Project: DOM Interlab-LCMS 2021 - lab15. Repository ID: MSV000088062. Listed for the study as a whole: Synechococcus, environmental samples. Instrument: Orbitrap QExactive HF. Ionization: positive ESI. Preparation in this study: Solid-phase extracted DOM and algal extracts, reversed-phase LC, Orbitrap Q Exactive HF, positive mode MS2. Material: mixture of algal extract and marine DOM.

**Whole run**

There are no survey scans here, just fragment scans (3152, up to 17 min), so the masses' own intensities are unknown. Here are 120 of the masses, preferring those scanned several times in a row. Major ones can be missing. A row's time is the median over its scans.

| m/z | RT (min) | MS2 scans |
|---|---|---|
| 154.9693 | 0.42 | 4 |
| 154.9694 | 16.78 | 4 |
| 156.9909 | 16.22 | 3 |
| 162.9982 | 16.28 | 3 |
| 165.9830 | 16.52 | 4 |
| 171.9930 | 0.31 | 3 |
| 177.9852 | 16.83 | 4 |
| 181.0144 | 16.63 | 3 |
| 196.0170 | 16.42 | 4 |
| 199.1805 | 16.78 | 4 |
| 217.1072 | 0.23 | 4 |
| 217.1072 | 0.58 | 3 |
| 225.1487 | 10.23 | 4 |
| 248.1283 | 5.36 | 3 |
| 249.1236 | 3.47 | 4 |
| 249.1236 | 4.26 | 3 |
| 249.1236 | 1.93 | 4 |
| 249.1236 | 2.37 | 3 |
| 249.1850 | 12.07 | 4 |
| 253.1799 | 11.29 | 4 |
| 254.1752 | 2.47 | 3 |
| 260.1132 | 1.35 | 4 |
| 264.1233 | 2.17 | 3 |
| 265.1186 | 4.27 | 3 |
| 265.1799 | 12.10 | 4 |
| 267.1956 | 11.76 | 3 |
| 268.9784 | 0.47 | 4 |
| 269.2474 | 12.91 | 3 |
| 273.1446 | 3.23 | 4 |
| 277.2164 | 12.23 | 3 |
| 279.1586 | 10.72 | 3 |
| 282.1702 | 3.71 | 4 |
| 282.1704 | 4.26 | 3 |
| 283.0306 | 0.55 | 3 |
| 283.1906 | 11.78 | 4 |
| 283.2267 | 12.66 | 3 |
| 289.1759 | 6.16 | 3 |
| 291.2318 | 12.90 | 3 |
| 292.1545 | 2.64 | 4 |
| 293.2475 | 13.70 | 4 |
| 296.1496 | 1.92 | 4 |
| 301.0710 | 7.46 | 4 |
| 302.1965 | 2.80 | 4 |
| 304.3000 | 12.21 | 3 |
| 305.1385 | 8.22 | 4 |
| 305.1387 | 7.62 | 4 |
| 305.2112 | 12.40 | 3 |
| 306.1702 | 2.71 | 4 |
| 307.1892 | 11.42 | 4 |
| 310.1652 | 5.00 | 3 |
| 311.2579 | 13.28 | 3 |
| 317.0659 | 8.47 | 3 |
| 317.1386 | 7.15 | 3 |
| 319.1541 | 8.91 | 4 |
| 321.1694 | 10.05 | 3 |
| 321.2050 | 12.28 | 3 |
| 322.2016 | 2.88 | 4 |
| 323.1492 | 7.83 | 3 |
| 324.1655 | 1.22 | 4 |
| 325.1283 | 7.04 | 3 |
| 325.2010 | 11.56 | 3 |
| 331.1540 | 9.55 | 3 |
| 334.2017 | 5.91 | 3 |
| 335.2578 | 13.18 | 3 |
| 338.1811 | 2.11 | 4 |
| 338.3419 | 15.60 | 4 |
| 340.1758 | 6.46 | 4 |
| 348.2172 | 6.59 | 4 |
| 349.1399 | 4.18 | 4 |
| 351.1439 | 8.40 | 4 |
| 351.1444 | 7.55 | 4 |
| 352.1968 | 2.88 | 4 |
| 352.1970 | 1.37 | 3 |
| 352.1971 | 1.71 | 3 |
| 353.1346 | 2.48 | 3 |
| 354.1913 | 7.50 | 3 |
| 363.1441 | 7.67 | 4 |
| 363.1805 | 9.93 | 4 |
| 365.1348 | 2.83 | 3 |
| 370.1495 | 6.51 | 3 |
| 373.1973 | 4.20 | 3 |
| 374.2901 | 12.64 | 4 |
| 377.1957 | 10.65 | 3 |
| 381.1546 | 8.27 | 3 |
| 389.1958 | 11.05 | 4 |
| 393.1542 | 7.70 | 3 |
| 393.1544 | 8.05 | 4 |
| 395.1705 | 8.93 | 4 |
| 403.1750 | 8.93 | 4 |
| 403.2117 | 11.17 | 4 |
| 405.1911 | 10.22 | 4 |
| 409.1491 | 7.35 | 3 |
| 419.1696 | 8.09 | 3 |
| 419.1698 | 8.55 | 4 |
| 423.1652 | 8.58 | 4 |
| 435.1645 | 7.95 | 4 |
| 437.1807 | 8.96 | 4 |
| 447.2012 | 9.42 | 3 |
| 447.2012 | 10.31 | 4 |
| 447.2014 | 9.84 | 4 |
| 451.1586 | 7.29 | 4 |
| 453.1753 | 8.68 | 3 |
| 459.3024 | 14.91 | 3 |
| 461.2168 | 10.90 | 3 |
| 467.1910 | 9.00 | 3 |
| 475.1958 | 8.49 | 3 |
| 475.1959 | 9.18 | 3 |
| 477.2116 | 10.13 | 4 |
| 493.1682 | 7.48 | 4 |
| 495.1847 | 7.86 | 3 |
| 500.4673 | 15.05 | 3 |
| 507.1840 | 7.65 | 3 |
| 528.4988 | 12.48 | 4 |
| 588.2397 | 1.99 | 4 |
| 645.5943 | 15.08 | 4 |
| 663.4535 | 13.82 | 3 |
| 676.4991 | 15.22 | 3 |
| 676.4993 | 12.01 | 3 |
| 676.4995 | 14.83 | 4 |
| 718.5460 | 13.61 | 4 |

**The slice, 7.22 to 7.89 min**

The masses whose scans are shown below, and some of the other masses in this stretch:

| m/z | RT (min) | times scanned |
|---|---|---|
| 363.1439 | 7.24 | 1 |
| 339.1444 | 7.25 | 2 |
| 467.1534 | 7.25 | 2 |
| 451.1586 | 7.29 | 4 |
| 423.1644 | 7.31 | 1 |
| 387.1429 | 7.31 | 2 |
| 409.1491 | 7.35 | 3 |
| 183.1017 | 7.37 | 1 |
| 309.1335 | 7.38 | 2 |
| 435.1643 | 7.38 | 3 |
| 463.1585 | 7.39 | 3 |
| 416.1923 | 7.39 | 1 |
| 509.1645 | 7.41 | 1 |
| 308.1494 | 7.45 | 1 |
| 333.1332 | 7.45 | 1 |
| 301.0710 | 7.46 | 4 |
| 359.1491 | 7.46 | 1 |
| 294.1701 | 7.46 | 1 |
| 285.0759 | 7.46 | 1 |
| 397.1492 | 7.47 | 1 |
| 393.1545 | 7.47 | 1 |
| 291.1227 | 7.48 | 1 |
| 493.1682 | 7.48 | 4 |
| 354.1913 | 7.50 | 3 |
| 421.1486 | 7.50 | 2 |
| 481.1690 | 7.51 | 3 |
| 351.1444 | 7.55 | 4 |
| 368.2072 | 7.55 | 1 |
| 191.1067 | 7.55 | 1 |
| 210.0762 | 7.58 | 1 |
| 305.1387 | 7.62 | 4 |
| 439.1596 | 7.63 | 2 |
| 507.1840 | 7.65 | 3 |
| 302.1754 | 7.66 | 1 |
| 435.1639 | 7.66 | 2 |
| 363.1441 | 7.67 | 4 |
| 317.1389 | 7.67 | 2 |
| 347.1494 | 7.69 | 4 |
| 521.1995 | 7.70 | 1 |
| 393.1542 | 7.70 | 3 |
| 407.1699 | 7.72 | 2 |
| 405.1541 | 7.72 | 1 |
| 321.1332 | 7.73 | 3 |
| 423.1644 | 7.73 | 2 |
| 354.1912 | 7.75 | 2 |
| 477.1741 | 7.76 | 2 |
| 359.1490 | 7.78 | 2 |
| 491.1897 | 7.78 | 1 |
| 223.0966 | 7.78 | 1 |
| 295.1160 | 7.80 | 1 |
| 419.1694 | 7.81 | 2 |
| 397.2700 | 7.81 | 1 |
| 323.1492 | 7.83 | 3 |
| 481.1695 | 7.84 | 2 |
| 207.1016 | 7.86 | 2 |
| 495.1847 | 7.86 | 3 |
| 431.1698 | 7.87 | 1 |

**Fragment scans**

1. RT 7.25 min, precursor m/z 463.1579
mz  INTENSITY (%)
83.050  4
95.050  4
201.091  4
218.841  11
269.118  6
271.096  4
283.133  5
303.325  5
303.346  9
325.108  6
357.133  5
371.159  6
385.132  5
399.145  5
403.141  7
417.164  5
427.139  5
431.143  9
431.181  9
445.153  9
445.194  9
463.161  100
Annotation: C21H28NaO10+; most likely C21H28O10 as [M+Na]+. No structure assigned.

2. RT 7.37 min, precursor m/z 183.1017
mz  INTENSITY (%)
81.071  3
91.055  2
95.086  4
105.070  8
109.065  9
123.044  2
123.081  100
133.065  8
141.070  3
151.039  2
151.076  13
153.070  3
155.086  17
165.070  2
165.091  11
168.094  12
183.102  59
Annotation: The ion is C10H15O3+. Confidence 1.00.
Peak formulas, by exact mass: m/z 105.070 C8H9+ loss of C2H6O3 | m/z 109.065 C7H9O+ loss of C3H6O2 | m/z 123.081 C8H11O+ loss of C2H4O2 | m/z 133.065 C9H9O+ | m/z 151.076 C9H11O2+ loss of CH4O | m/z 165.091 C10H13O2+ loss of H2O | m/z 183.102 precursor

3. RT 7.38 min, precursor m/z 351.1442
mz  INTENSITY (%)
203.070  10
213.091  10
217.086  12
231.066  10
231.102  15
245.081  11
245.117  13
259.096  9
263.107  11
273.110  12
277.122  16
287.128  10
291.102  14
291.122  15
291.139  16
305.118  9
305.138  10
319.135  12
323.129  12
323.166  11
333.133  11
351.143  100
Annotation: Best ion formula, uncertain: C18H23O7+.

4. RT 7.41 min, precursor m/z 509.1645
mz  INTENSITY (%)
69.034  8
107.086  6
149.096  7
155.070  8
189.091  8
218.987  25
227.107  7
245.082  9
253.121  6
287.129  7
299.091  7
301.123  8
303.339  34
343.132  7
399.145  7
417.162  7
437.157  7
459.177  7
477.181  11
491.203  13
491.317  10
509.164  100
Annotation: Fragments with one fitting formula: 155.070 C8H11O3+, 149.096 C10H13O+, 107.086 C8H11+.

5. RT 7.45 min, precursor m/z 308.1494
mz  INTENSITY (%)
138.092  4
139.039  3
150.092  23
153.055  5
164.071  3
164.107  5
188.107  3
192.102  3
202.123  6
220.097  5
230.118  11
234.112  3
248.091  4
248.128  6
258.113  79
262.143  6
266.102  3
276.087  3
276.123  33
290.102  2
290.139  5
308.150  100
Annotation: C16H22NO5+; most likely C16H21NO5 as [M+H]+. No structure assigned. Confidence 0.90.
Peak formulas, by exact mass: m/z 138.092 C8H12NO+ loss of C8H10O4 | m/z 150.092 C9H12NO+ loss of C7H10O4 | m/z 153.055 C8H9O3+ loss of C8H13NO2 | m/z 164.107 C10H14NO+ loss of C6H8O4 | m/z 202.123 C13H16NO+ loss of C3H6O4 | m/z 220.097 C12H14NO3+ loss of C4H8O2 | m/z 230.118 C14H16NO2+ loss of C2H6O3 | m/z 258.113 C15H16NO3+ | m/z 276.123 C15H18NO4+ loss of CH4O | m/z 290.139 C16H20NO4+ loss of H2O | m/z 308.150 precursor

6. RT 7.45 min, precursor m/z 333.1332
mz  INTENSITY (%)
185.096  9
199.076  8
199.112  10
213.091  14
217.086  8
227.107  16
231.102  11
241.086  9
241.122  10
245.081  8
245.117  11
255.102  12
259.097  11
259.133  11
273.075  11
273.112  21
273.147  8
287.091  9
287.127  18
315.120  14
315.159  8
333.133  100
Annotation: The ion is C18H21O6+. Confidence 0.99.
Peak formulas, by exact mass: m/z 185.096 C13H13O+ loss of C5H8O5 | m/z 199.076 C13H11O2+ loss of C5H10O4 | m/z 199.112 C14H15O+ loss of C4H6O5 | m/z 213.091 C14H13O2+ loss of C4H8O4 | m/z 217.086 C13H13O3+ loss of C5H8O3 | m/z 227.107 C15H15O2+ loss of C3H6O4 | m/z 231.102 C14H15O3+ loss of C4H6O3 | m/z 241.086 C15H13O3+ loss of C3H8O3 | m/z 241.122 C16H17O2+ loss of C2H4O4 | m/z 245.081 C14H13O4+ loss of C4H8O2 | m/z 245.117 C15H17O3+ loss of C3H4O3 | m/z 255.102 C16H15O3+ loss of C2H6O3 | m/z 259.097 C15H15O4+ loss of C3H6O2 | m/z 259.133 C16H19O3+ loss of C2H2O3 | m/z 273.112 C16H17O4+ loss of C2H4O2 | m/z 333.133 precursor

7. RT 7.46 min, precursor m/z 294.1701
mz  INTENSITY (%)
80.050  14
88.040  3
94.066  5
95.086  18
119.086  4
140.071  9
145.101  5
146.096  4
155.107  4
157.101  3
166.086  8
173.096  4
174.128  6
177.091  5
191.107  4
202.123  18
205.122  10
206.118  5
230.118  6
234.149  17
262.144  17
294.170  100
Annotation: The ion is C16H24NO4+. Confidence 0.99.
Peak formulas, by exact mass: m/z 80.050 C5H6N+ | m/z 88.040 C3H6NO2+ | m/z 94.066 C6H8N+ | m/z 95.086 C7H11+ loss of C9H13NO4 | m/z 119.086 C9H11+ loss of C7H13NO4 | m/z 140.071 C7H10NO2+ loss of C9H14O2 | m/z 145.101 C11H13+ loss of C5H11NO4 | m/z 146.096 C10H12N+ loss of C6H12O4 | m/z 155.107 C9H15O2+ loss of C7H9NO2 | m/z 157.101 C12H13+ loss of C4H11NO4 | m/z 166.086 C9H12NO2+ loss of C7H12O2 | m/z 173.096 C12H13O+ loss of C4H11NO3 | m/z 174.128 C12H16N+ loss of C4H8O4 | m/z 177.091 C11H13O2+ loss of C5H11NO2 | m/z 191.107 C12H15O2+ loss of C4H9NO2 | m/z 202.123 C13H16NO+ loss of C3H8O3 | m/z 205.122 C13H17O2+ loss of C3H7NO2 | m/z 206.118 C12H16NO2+ loss of C4H8O2 | m/z 230.118 C14H16NO2+ | m/z 234.149 C14H20NO2+ loss of C2H4O2 | m/z 262.144 C15H20NO3+ loss of CH4O | m/z 294.170 precursor

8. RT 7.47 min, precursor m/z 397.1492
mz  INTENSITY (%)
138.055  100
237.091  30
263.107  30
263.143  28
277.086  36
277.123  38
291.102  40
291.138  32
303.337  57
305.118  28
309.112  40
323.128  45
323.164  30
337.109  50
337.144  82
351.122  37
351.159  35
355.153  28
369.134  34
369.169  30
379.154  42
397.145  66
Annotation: Best ion formula, uncertain: C19H25O9+. Another ion of the same compound would help confirm this. Some main peaks are unassigned, so the spectrum may be mixed.

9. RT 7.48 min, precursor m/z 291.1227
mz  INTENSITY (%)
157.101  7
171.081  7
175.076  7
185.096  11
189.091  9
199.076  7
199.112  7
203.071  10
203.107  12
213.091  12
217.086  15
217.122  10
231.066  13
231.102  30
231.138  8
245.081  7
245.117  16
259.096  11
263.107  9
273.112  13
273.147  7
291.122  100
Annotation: The ion is C16H19O5+. Confidence 1.00.
Peak formulas, by exact mass: m/z 157.101 C12H13+ loss of C4H6O5 | m/z 171.081 C12H11O+ loss of C4H8O4 | m/z 175.076 C11H11O2+ loss of C5H8O3 | m/z 185.096 C13H13O+ loss of C3H6O4 | m/z 189.091 C12H13O2+ loss of C4H6O3 | m/z 199.076 C13H11O2+ loss of C3H8O3 | m/z 199.112 C14H15O+ loss of C2H4O4 | m/z 203.071 C12H11O3+ loss of C4H8O2 | m/z 203.107 C13H15O2+ loss of C3H4O3 | m/z 213.091 C14H13O2+ loss of C2H6O3 | m/z 217.086 C13H13O3+ loss of C3H6O2 | m/z 217.122 C14H17O2+ loss of C2H2O3 | m/z 231.066 C13H11O4+ loss of C3H8O | m/z 231.102 C14H15O3+ loss of C2H4O2 | m/z 245.081 C14H13O4+ loss of C2H6O | m/z 245.117 C15H17O3+ loss of CH2O2 | m/z 259.096 C15H15O4+ loss of CH4O | m/z 273.112 C16H17O4+ loss of H2O | m/z 291.122 precursor

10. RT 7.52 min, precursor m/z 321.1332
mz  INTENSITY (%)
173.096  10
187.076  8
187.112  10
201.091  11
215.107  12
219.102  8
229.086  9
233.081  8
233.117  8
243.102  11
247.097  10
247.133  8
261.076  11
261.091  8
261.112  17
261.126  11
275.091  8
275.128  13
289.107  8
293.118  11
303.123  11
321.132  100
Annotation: C17H21O6+; most likely C17H20O6 as [M+H]+. No structure assigned. Confidence 0.71.
Peak formulas, by exact mass: m/z 173.096 C12H13O+ loss of C5H8O5 | m/z 187.076 C12H11O2+ loss of C5H10O4 | m/z 187.112 C13H15O+ loss of C4H6O5 | m/z 201.091 C13H13O2+ loss of C4H8O4 | m/z 215.107 C14H15O2+ loss of C3H6O4 | m/z 219.102 C13H15O3+ loss of C4H6O3 | m/z 229.086 C14H13O3+ loss of C3H8O3 | m/z 233.081 C13H13O4+ loss of C4H8O2 | m/z 233.117 C14H17O3+ loss of C3H4O3 | m/z 243.102 C15H15O3+ loss of C2H6O3 | m/z 247.097 C14H15O4+ loss of C3H6O2 | m/z 247.133 C15H19O3+ loss of C2H2O3 | m/z 261.076 C14H13O5+ loss of C3H8O | m/z 261.112 C15H17O4+ loss of C2H4O2 | m/z 275.091 C15H15O5+ loss of C2H6O | m/z 275.128 C16H19O4+ loss of CH2O2 | m/z 303.123 C17H19O5+ loss of H2O | m/z 321.132 precursor

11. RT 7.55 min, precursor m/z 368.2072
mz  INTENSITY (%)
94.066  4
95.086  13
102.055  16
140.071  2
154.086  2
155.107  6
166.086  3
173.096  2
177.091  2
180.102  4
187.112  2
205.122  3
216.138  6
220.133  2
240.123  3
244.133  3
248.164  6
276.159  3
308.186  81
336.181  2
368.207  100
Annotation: C19H30NO6+; most likely C19H29NO6 as [M+H]+. No structure assigned. Confidence 0.90.
Peak formulas, by exact mass: m/z 94.066 C6H8N+ | m/z 95.086 C7H11+ | m/z 102.055 C4H8NO2+ | m/z 155.107 C9H15O2+ | m/z 180.102 C10H14NO2+ loss of C9H16O4 | m/z 216.138 C14H18NO+ loss of C5H12O5 | m/z 248.164 C15H22NO2+ loss of C4H8O4 | m/z 276.159 C16H22NO3+ loss of C3H8O3 | m/z 308.186 C17H26NO4+ loss of C2H4O2 | m/z 368.207 precursor

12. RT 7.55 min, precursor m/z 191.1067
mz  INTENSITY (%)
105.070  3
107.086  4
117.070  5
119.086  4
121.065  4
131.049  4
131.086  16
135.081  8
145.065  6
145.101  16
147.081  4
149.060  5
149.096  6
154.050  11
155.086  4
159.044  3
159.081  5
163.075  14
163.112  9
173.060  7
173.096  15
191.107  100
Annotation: The ion is C12H15O2+. Confidence 1.00.
Peak formulas, by exact mass: m/z 105.070 C8H9+ loss of C4H6O2 | m/z 107.086 C8H11+ loss of C4H4O2 | m/z 117.070 C9H9+ loss of C3H6O2 | m/z 119.086 C9H11+ loss of C3H4O2 | m/z 121.065 C8H9O+ loss of C4H6O | m/z 131.049 C9H7O+ loss of C3H8O | m/z 131.086 C10H11+ loss of C2H4O2 | m/z 135.081 C9H11O+ loss of C3H4O | m/z 145.065 C10H9O+ loss of C2H6O | m/z 145.101 C11H13+ loss of CH2O2 | m/z 147.081 C10H11O+ loss of C2H4O | m/z 149.060 C9H9O2+ loss of C3H6 | m/z 149.096 C10H13O+ loss of C2H2O | m/z 155.086 C12H11+ loss of 2 H2O | m/z 159.081 C11H11O+ loss of CH4O | m/z 163.075 C10H11O2+ loss of C2H4 | m/z 163.112 C11H15O+ loss of CO | m/z 173.096 C12H13O+ loss of H2O | m/z 191.107 precursor

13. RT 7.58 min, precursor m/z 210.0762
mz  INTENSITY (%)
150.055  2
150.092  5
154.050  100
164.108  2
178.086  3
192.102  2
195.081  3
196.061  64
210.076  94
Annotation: The ion is C10H12NO4+. Confidence 1.00.
Peak formulas, by exact mass: m/z 154.050 C7H8NO3+ loss of C3H4O | m/z 196.061 C9H10NO4+ loss of CH2 | m/z 210.076 precursor

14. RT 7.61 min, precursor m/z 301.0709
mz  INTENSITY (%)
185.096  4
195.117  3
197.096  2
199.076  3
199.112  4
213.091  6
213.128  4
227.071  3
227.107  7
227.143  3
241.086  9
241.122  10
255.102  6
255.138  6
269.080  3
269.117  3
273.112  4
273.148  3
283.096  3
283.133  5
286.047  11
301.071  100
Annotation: The ion is C16H13O6+.

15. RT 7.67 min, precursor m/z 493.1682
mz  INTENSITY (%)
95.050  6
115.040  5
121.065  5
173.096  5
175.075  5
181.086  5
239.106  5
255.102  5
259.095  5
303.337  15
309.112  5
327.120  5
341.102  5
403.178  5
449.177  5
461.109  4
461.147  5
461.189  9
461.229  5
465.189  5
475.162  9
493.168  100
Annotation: Best ion formula, uncertain: C22H30NaO11+. Confidence 0.54.
Peak formulas, by exact mass: m/z 95.050 C6H7O+ | m/z 115.040 C5H7O3+ | m/z 121.065 C8H9O+ | m/z 173.096 C12H13O+ | m/z 175.075 C11H11O2+ | m/z 181.086 C10H13O3+ | m/z 255.102 C16H15O3+ | m/z 259.095 C13H16NaO4+ | m/z 309.112 C17H18NaO4+ loss of C5H12O7 | m/z 341.102 C19H17O6+ | m/z 493.168 precursor

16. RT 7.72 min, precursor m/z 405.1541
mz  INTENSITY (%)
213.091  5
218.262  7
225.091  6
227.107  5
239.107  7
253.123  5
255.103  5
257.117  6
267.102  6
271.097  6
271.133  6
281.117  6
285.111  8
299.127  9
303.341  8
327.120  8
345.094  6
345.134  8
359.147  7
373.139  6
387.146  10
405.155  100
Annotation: The ion is C21H25O8+. Confidence 0.94.
Peak formulas, by exact mass: m/z 213.091 C14H13O2+ loss of C7H12O6 | m/z 225.091 C15H13O2+ loss of C6H12O6 | m/z 227.107 C15H15O2+ loss of C6H10O6 | m/z 239.107 C16H15O2+ loss of C5H10O6 | m/z 253.123 C17H17O2+ loss of C4H8O6 | m/z 255.103 C16H15O3+ loss of C5H10O5 | m/z 257.117 C16H17O3+ loss of C5H8O5 | m/z 267.102 C17H15O3+ loss of C4H10O5 | m/z 271.097 C16H15O4+ loss of C5H10O4 | m/z 271.133 C17H19O3+ loss of C4H6O5 | m/z 281.117 C18H17O3+ loss of C3H8O5 | m/z 345.134 C19H21O6+ loss of C2H4O2 | m/z 387.146 C21H23O7+ loss of H2O | m/z 405.155 precursor

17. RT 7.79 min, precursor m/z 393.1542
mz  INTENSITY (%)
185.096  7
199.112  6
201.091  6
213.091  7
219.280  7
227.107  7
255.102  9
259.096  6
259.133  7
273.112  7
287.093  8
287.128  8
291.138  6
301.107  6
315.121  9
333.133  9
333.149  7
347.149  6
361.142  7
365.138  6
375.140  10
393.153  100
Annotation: Best ion formula, uncertain: C20H25O8+. Confidence 0.87.
Peak formulas, by exact mass: m/z 185.096 C13H13O+ | m/z 199.112 C14H15O+ loss of C6H10O7 | m/z 201.091 C13H13O2+ loss of C7H12O6 | m/z 213.091 C14H13O2+ loss of C6H12O6 | m/z 227.107 C15H15O2+ loss of C5H10O6 | m/z 255.102 C16H15O3+ loss of C4H10O5 | m/z 259.096 C15H15O4+ loss of C5H10O4 | m/z 259.133 C16H19O3+ loss of C4H6O5 | m/z 287.093 C16H15O5+ loss of C4H10O3 | m/z 287.128 C17H19O4+ loss of C3H6O4 | m/z 301.107 C17H17O5+ loss of C3H8O3 | m/z 347.149 C19H23O6+ loss of CH2O2 | m/z 393.153 precursor

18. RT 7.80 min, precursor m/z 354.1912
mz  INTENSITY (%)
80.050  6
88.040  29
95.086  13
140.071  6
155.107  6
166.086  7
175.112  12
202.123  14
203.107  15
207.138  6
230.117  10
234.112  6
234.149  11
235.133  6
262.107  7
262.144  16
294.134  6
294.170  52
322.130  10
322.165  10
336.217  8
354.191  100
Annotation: C18H28NO6+; most likely C18H27NO6 as [M+H]+. No structure assigned. Confidence 0.92. Likely class: Carboxylic acids and derivatives.
Candidates for C18H27NO6 [M+H]+, with the chance of each: 0.12 COC(=O)CC1C(C(C)=CC=CC(C)C(=O)OC)CNC1C(=O)OC (in silico) | 0.88 something else
Peak formulas, by exact mass: m/z 80.050 C5H6N+ | m/z 88.040 C3H6NO2+ | m/z 95.086 C7H11+ | m/z 140.071 C7H10NO2+ | m/z 155.107 C9H15O2+ loss of C9H13NO4 | m/z 166.086 C9H12NO2+ loss of C9H16O4 | m/z 175.112 C12H15O+ loss of C6H13NO5 | m/z 202.123 C13H16NO+ loss of C5H12O5 | m/z 203.107 C13H15O2+ loss of C5H13NO4 | m/z 207.138 C13H19O2+ loss of C5H9NO4 | m/z 234.149 C14H20NO2+ loss of C4H8O4 | m/z 235.133 C14H19O3+ loss of C4H9NO3 | m/z 262.144 C15H20NO3+ loss of C3H8O3 | m/z 294.134 C15H20NO5+ loss of C3H8O | m/z 294.170 C16H24NO4+ loss of C2H4O2 | m/z 322.165 C17H24NO5+ loss of CH4O | m/z 354.191 precursor

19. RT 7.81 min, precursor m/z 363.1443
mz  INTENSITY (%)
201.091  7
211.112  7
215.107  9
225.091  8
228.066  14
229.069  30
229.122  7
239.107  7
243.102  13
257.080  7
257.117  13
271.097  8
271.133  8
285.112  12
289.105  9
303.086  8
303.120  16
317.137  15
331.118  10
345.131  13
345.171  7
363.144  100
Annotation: The ion is C19H23O7+. Confidence 0.91.
Peak formulas, by exact mass: m/z 201.091 C13H13O2+ loss of C6H10O5 | m/z 211.112 C15H15O+ loss of C4H8O6 | m/z 215.107 C14H15O2+ loss of C5H8O5 | m/z 225.091 C15H13O2+ loss of C4H10O5 | m/z 229.122 C15H17O2+ loss of C4H6O5 | m/z 239.107 C16H15O2+ loss of C3H8O5 | m/z 243.102 C15H15O3+ loss of C4H8O4 | m/z 257.117 C16H17O3+ loss of C3H6O4 | m/z 271.097 C16H15O4+ loss of C3H8O3 | m/z 271.133 C17H19O3+ loss of C2H4O4 | m/z 303.086 C16H15O6+ loss of C3H8O | m/z 331.118 C18H19O6+ loss of CH4O | m/z 363.144 precursor

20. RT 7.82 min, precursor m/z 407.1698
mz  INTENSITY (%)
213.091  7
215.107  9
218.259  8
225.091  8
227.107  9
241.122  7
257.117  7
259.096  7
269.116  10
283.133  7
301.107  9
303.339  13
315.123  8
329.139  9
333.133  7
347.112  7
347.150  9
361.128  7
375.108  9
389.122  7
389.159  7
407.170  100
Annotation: C21H27O8+; most likely C21H26O8 as [M+H]+. No structure assigned. Confidence 0.85.
Candidates for C21H26O8 [M+H]+, with the chance of each: 0.39 Ailantinol A, COC(=O)C(C)C1CC(=O)OC2CC3C(C)=CC(=O)C(O)C3(C)C3C(=O)OCC213 | 0.04 COC1C2=C(C(=O)C3(O)OCC(C)C3(O)C2=O)C23CCCC(C)(C)C2C1OC3=O | 0.57 something else
Peak formulas, by exact mass: m/z 213.091 C14H13O2+ loss of C7H14O6 | m/z 215.107 C14H15O2+ loss of C7H12O6 | m/z 225.091 C15H13O2+ loss of C6H14O6 | m/z 227.107 C15H15O2+ loss of C6H12O6 | m/z 241.122 C16H17O2+ loss of C5H10O6 | m/z 257.117 C16H17O3+ loss of C5H10O5 | m/z 315.123 C18H19O5+ loss of C3H8O3 | m/z 329.139 C19H21O5+ loss of C2H6O3 | m/z 333.133 C18H21O6+ loss of C3H6O2 | m/z 347.150 C19H23O6+ loss of C2H4O2 | m/z 361.128 C19H21O7+ loss of C2H6O | m/z 407.170 precursor

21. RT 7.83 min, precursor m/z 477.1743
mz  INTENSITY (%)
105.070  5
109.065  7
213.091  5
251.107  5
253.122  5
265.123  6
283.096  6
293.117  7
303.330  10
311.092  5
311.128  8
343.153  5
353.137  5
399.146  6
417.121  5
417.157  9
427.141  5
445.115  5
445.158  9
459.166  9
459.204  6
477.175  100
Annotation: Best ion formula, uncertain: C22H30NaO10+. This scan alone may not settle the call. Confidence 0.61.
Peak formulas, by exact mass: m/z 105.070 C8H9+ | m/z 109.065 C7H9O+ | m/z 213.091 C14H13O2+ | m/z 251.107 C17H15O2+ | m/z 253.122 C17H17O2+ | m/z 293.117 C19H17O3+ | m/z 311.128 C19H19O4+ | m/z 343.153 C18H24NaO5+ loss of C4H6O5 | m/z 353.137 C19H22NaO5+ loss of C3H8O5 | m/z 399.146 C22H23O7+ | m/z 477.175 precursor

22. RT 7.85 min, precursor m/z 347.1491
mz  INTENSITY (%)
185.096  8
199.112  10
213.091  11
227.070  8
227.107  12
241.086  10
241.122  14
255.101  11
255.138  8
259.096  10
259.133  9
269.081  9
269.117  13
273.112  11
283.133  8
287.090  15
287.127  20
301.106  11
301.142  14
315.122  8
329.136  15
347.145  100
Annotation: Mass differences fit C6H10O5 to 185.096.

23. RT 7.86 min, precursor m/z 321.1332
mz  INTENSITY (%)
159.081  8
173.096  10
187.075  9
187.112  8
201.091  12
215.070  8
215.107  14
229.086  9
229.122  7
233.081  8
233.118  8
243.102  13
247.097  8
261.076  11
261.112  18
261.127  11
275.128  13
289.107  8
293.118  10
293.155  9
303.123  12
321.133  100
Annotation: C17H21O6+; most likely C17H20O6 as [M+H]+. No structure assigned. Confidence 0.71.
Peak formulas, by exact mass: m/z 159.081 C11H11O+ loss of C6H10O5 | m/z 173.096 C12H13O+ loss of C5H8O5 | m/z 187.075 C12H11O2+ loss of C5H10O4 | m/z 187.112 C13H15O+ loss of C4H6O5 | m/z 201.091 C13H13O2+ loss of C4H8O4 | m/z 215.070 C13H11O3+ loss of C4H10O3 | m/z 215.107 C14H15O2+ loss of C3H6O4 | m/z 229.086 C14H13O3+ loss of C3H8O3 | m/z 229.122 C15H17O2+ loss of C2H4O4 | m/z 233.081 C13H13O4+ loss of C4H8O2 | m/z 233.118 C14H17O3+ loss of C3H4O3 | m/z 243.102 C15H15O3+ loss of C2H6O3 | m/z 247.097 C14H15O4+ loss of C3H6O2 | m/z 261.076 C14H13O5+ loss of C3H8O | m/z 261.112 C15H17O4+ loss of C2H4O2 | m/z 275.128 C16H19O4+ loss of CH2O2 | m/z 289.107 C16H17O5+ loss of CH4O | m/z 303.123 C17H19O5+ loss of H2O | m/z 321.133 precursor

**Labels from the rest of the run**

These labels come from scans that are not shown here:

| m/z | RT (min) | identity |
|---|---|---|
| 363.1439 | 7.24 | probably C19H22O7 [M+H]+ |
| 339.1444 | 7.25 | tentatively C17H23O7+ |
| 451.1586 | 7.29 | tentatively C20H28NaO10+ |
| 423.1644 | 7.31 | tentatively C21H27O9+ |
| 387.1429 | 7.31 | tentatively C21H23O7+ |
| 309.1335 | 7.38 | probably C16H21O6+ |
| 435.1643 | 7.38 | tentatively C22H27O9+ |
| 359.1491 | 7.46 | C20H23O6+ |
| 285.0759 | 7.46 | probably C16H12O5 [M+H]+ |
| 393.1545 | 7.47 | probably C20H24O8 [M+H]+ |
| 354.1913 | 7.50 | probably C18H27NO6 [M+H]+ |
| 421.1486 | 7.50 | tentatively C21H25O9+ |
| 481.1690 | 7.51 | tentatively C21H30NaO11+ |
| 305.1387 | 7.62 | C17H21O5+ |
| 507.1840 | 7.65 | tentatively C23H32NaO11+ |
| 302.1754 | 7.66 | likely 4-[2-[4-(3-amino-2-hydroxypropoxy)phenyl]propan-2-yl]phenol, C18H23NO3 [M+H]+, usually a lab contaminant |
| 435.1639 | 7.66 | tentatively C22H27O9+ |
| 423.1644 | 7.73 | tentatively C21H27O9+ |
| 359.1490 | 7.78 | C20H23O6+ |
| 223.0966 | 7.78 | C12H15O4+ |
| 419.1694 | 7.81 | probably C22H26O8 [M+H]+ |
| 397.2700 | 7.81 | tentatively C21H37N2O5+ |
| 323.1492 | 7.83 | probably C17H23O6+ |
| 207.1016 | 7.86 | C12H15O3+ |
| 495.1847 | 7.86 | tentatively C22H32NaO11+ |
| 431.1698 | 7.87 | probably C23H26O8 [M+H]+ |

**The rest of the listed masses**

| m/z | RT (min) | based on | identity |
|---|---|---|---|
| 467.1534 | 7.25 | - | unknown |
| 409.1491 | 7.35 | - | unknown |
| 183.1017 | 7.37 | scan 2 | C10H15O3+ |
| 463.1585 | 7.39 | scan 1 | probably C21H28O10 [M+Na]+ |
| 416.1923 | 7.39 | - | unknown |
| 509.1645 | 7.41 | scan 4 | unknown |
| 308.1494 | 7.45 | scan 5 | probably C16H21NO5 [M+H]+ |
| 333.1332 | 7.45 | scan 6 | C18H21O6+ |
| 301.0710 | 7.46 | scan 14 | probably C16H13O6+ |
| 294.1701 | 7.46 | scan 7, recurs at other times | C16H24NO4+ (perhaps background, or a peak's tail) |
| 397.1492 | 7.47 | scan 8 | tentatively C19H25O9+ (the spectrum may be mixed) |
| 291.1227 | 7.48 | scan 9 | C16H19O5+ |
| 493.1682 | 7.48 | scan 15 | tentatively C22H30NaO11+ |
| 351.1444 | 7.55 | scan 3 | tentatively C18H23O7+ |
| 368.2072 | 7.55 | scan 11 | probably C19H29NO6 [M+H]+ |
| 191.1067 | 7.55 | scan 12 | C12H15O2+ |
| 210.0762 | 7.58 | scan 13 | C10H12NO4+ |
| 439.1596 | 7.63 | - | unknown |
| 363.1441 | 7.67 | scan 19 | C19H23O7+ |
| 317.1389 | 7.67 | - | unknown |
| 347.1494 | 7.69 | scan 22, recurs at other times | unknown (perhaps background, or a peak's tail) |
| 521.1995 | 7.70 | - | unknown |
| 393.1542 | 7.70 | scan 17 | tentatively C20H25O8+ |
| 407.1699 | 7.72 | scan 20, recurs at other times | probably C21H26O8 [M+H]+ (perhaps background, or a peak's tail) |
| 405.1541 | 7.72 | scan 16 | C21H25O8+ |
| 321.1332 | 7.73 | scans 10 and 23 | probably C17H20O6 [M+H]+ |
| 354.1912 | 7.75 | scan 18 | probably C18H27NO6 [M+H]+ |
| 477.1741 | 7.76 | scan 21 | tentatively C22H30NaO10+ |
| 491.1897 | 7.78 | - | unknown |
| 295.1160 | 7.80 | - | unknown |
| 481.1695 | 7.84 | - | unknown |